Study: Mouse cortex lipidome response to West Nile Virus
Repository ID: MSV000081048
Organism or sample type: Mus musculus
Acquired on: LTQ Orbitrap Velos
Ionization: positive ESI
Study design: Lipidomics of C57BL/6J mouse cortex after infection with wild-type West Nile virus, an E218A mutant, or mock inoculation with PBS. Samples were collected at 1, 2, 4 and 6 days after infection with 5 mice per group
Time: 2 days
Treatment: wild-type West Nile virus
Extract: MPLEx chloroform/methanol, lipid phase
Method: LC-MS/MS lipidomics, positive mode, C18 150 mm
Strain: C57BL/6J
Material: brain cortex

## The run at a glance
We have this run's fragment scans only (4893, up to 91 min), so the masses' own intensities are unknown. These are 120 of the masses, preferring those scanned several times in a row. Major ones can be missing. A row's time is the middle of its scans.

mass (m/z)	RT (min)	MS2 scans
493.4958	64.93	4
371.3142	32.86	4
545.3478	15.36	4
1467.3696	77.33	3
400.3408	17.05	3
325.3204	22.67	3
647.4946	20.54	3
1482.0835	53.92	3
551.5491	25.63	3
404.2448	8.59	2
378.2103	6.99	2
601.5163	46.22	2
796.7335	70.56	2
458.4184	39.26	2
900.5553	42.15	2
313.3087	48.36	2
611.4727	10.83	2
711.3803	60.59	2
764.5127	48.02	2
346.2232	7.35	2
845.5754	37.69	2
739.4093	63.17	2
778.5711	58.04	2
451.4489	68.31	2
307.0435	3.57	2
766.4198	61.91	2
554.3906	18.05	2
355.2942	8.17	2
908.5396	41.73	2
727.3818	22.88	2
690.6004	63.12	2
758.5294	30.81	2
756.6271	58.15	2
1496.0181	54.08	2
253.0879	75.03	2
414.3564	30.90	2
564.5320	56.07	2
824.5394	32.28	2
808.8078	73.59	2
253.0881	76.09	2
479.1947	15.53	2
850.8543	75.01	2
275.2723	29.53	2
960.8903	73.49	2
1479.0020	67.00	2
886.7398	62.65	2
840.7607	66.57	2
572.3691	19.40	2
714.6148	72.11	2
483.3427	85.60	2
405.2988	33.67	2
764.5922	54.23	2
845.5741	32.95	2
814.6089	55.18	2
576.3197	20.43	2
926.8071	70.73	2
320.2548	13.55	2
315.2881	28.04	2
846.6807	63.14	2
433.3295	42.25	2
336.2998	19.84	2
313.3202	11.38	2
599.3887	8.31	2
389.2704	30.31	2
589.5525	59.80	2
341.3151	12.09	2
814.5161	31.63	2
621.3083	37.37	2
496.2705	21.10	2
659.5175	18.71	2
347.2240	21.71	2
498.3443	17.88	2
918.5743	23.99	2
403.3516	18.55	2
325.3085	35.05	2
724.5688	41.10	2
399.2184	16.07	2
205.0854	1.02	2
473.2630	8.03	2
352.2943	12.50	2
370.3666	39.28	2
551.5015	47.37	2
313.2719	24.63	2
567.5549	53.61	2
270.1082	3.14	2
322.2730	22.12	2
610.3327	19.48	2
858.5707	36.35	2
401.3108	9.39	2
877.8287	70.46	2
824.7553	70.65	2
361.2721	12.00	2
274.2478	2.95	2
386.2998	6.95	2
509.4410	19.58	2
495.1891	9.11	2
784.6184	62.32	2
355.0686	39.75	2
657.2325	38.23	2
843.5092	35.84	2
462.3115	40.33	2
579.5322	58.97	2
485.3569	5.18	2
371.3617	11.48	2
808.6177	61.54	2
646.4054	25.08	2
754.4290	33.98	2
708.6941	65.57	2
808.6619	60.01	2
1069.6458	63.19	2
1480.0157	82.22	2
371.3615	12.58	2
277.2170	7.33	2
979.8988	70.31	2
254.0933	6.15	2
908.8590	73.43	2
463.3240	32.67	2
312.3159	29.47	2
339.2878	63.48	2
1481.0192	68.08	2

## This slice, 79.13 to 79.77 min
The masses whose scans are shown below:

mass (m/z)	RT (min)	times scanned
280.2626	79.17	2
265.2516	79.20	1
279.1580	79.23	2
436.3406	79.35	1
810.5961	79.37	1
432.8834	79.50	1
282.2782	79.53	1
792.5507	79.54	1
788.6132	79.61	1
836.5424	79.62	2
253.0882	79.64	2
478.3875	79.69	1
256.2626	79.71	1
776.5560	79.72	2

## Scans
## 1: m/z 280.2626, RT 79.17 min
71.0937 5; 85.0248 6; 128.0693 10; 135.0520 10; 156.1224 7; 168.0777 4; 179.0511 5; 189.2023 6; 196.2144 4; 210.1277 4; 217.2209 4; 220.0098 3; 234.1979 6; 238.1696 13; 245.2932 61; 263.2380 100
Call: The ion is C18H34NO+. A better scan would help confirm this.

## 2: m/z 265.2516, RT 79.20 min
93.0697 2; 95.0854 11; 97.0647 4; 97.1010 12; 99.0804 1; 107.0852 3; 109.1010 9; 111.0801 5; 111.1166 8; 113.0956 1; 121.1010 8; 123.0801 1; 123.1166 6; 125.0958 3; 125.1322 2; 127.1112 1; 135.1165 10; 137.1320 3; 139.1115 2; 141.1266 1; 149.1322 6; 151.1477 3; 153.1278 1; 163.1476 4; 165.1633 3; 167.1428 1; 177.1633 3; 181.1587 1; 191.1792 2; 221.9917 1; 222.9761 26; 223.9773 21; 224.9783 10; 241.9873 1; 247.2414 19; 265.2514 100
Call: The ion is C18H33O+.
Annotated peaks:
  93.0697 = C7H9+
  95.0854 = C7H11+
  97.0647 = C6H9O+
  97.1010 = C7H13+
  99.0804 = C6H11O+
  107.0852 = C8H11+
  109.1010 = C8H13+
  111.0801 = C7H11O+
  111.1166 = C8H15+
  121.1010 = C9H13+
  123.0801 = C8H11O+
  123.1166 = C9H15+
  125.0958 = C8H13O+
  125.1322 = C9H17+
  135.1165 = C10H15+
  137.1320 = C10H17+
  139.1115 = C9H15O+
  149.1322 = C11H17+
  151.1477 = C11H19+
  153.1278 = C10H17O+
  163.1476 = C12H19+
  165.1633 = C12H21+
  167.1428 = C11H19O+ loss of C7H14
  177.1633 = C13H21+ loss of C5H12O
  191.1792 = C14H23+ loss of C4H10O
  247.2414 = C18H31+ loss of H2O
  265.2514 = C18H33O+ precursor

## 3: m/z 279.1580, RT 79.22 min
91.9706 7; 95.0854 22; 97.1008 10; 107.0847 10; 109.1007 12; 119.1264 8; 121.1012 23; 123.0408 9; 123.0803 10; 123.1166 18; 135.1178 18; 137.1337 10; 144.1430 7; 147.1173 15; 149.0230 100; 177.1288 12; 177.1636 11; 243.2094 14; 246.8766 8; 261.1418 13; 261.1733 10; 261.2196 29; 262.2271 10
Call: C16H23O4+; most likely C16H22O4 as [M+H]+. No structure assigned.
Annotated peaks:
  95.0854 = C7H11+
  97.1008 = C7H13+
  107.0847 = C8H11+
  109.1007 = C8H13+
  121.1012 = C9H13+
  123.0803 = C8H11O+
  123.1166 = C9H15+
  147.1173 = C11H15+
  149.0230 = C8H5O3+
  177.1636 = C13H21+

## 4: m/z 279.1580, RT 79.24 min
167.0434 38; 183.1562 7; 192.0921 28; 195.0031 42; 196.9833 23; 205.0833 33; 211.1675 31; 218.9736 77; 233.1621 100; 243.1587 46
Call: The ion is C16H23O4+. A better scan would help confirm this.

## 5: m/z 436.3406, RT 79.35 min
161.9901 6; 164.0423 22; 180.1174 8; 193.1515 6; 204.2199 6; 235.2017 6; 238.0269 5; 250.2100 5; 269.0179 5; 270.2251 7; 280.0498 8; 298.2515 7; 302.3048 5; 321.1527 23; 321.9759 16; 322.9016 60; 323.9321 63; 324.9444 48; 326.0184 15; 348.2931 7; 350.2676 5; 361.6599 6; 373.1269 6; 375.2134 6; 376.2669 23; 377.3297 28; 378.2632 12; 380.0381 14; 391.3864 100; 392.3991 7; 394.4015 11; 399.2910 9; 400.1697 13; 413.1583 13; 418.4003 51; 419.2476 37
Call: Tentative composition C26H46NO4+. Some main peaks are unassigned, so the spectrum may be mixed.

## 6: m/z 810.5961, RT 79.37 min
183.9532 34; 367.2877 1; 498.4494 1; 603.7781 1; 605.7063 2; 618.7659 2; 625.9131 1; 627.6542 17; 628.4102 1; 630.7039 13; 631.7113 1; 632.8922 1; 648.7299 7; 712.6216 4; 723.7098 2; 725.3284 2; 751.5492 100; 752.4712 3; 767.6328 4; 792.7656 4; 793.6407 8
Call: Likely the lipid PC 38:4 (C46H84NO8P, [M+H]+).
Annotated peaks:
  751.5492 = C43H78NO7P+•

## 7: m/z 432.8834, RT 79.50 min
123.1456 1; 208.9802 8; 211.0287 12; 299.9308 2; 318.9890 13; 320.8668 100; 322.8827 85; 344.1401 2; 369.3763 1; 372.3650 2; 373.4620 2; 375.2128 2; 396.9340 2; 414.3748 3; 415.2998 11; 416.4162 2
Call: Likely inorganic or metal-containing ion.

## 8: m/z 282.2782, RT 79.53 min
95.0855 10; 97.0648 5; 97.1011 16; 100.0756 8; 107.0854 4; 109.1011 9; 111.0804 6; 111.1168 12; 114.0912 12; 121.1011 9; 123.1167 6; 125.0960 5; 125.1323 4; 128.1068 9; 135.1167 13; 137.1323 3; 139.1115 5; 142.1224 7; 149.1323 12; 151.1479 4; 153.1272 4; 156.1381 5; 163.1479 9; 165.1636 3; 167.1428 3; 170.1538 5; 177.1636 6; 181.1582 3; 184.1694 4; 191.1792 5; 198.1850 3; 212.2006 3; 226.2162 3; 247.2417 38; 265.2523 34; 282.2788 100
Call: Tentatively the lipid FA 18:1 amide (C18H35NO, [M+H]+).
Annotated peaks:
  95.0855 = C7H11+
  97.0648 = C6H9O+
  97.1011 = C7H13+
  100.0756 = C5H10NO+
  107.0854 = C8H11+
  109.1011 = C8H13+
  111.0804 = C7H11O+
  111.1168 = C8H15+
  114.0912 = C6H12NO+
  121.1011 = C9H13+
  123.1167 = C9H15+
  125.0960 = C8H13O+
  125.1323 = C9H17+
  128.1068 = C7H14NO+
  135.1167 = C10H15+
  137.1323 = C10H17+
  139.1115 = C9H15O+
  142.1224 = C8H16NO+
  149.1323 = C11H17+
  151.1479 = C11H19+
  153.1272 = C10H17O+
  156.1381 = C9H18NO+
  165.1636 = C12H21+
  167.1428 = C11H19O+
  170.1538 = C10H20NO+
  181.1582 = C12H21O+
  184.1694 = C11H22NO+ loss of C7H14
  198.1850 = C12H24NO+ loss of C6H12
  212.2006 = C13H26NO+ loss of C5H10
  226.2162 = C14H28NO+ loss of C4H8
  247.2417 = C18H31+ loss of H2O + NH3
  265.2523 = C18H33O+ loss of NH3
  282.2788 = C18H36NO+ precursor

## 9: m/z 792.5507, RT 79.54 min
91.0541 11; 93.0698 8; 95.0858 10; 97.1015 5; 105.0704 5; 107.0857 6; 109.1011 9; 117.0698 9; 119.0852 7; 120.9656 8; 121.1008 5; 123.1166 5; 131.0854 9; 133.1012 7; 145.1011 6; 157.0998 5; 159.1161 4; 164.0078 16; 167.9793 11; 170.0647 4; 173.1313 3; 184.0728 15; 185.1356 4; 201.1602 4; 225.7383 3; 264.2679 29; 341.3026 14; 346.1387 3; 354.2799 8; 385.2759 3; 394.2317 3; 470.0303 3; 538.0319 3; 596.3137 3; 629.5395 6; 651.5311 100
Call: The ion is C45H79NO8P+.

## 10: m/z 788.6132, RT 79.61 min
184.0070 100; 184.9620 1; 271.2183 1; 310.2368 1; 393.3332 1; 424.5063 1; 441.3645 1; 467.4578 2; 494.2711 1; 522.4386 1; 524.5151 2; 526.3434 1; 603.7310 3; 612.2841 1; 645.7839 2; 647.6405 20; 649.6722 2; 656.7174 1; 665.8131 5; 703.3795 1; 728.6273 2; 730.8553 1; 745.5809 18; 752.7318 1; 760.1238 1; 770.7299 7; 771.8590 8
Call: Tentative composition C44H87NO8P+.

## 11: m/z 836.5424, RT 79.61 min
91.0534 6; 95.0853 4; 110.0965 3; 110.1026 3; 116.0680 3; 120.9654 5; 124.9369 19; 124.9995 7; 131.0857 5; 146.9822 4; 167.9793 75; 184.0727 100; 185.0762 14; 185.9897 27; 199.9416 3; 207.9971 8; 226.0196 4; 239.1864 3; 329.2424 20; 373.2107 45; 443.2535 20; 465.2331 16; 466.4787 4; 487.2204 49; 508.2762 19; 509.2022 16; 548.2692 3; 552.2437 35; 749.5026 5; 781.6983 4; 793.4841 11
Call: Tentative composition C46H79NO10P+.

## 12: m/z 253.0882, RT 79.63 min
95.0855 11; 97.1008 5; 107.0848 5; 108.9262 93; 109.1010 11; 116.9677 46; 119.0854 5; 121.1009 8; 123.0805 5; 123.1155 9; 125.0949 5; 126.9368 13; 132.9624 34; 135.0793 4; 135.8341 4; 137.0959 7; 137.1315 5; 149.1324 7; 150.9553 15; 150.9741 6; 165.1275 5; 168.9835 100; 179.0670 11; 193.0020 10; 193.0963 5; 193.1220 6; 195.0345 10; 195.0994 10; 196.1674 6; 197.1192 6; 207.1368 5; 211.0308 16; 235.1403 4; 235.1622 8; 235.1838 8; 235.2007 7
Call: By mass alone: 149.1324 C11H17+, 137.0959 C9H13O+, 123.0805 C8H11O+, 121.1009 C9H13+, 119.0854 C9H11+, 109.1010 C8H13+, 107.0848 C8H11+, 97.1008 C7H13+, 95.0855 C7H11+.

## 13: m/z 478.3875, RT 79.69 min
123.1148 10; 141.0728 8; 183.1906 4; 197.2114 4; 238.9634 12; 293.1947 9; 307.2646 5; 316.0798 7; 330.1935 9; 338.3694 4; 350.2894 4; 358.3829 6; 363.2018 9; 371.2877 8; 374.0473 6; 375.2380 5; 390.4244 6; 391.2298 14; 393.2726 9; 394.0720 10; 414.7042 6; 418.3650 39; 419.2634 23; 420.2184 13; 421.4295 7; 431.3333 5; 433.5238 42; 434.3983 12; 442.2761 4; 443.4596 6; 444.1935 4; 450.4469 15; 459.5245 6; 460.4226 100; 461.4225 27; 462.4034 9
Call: Tentative composition C29H52NO4+.

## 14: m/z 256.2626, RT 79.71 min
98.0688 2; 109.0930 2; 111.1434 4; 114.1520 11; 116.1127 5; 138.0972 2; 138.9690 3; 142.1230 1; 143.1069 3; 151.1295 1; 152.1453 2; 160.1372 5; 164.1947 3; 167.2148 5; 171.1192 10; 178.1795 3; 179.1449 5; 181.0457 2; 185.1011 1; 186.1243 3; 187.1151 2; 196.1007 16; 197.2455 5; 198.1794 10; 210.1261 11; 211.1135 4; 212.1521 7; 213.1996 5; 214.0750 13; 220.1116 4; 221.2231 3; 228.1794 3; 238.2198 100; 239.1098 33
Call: Tentative composition C16H34NO+. Some main peaks are unassigned, so the spectrum may be mixed.

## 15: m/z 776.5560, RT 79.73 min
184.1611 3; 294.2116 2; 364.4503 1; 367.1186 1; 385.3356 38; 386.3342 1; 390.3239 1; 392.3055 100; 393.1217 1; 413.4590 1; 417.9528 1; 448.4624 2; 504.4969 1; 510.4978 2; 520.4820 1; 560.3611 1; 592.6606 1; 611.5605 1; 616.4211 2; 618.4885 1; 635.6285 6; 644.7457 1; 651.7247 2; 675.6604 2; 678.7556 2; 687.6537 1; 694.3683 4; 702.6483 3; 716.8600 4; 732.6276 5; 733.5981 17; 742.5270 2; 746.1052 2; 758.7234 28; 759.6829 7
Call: Tentatively the lipid PE 40:5 (C45H80NO8P, [M+H-H2O]+).

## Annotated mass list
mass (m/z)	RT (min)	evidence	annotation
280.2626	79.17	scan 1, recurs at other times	probably C18H34NO+ (perhaps background, or a peak's tail)
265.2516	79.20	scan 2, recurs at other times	C18H33O+ (perhaps background, or a peak's tail)
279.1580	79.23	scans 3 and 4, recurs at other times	probably C16H22O4 [M+H]+ (perhaps background, or a peak's tail)
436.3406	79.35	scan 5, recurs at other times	tentatively C26H46NO4+ (the spectrum may be mixed) (perhaps background, or a peak's tail)
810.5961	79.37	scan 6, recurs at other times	likely PC 38:4, C46H84NO8P [M+H]+ (perhaps background, or a peak's tail)
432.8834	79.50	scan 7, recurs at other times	probably an inorganic or metal-containing ion (perhaps background, or a peak's tail)
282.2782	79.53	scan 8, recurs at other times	tentatively FA 18:1 amide, C18H35NO [M+H]+, usually a lab contaminant (perhaps background, or a peak's tail)
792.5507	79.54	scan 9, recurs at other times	probably C45H79NO8P+ (perhaps background, or a peak's tail)
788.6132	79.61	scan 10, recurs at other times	tentatively C44H87NO8P+ (perhaps background, or a peak's tail)
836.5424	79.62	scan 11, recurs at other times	tentatively C46H79NO10P+ (perhaps background, or a peak's tail)
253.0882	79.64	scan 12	unlabelled
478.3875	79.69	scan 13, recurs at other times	tentatively C29H52NO4+ (perhaps background, or a peak's tail)
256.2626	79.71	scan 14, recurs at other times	tentatively C16H34NO+ (the spectrum may be mixed) (perhaps background, or a peak's tail)
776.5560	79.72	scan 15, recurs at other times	tentatively PE 40:5, C45H80NO8P [M+H-H2O]+ (perhaps background, or a peak's tail)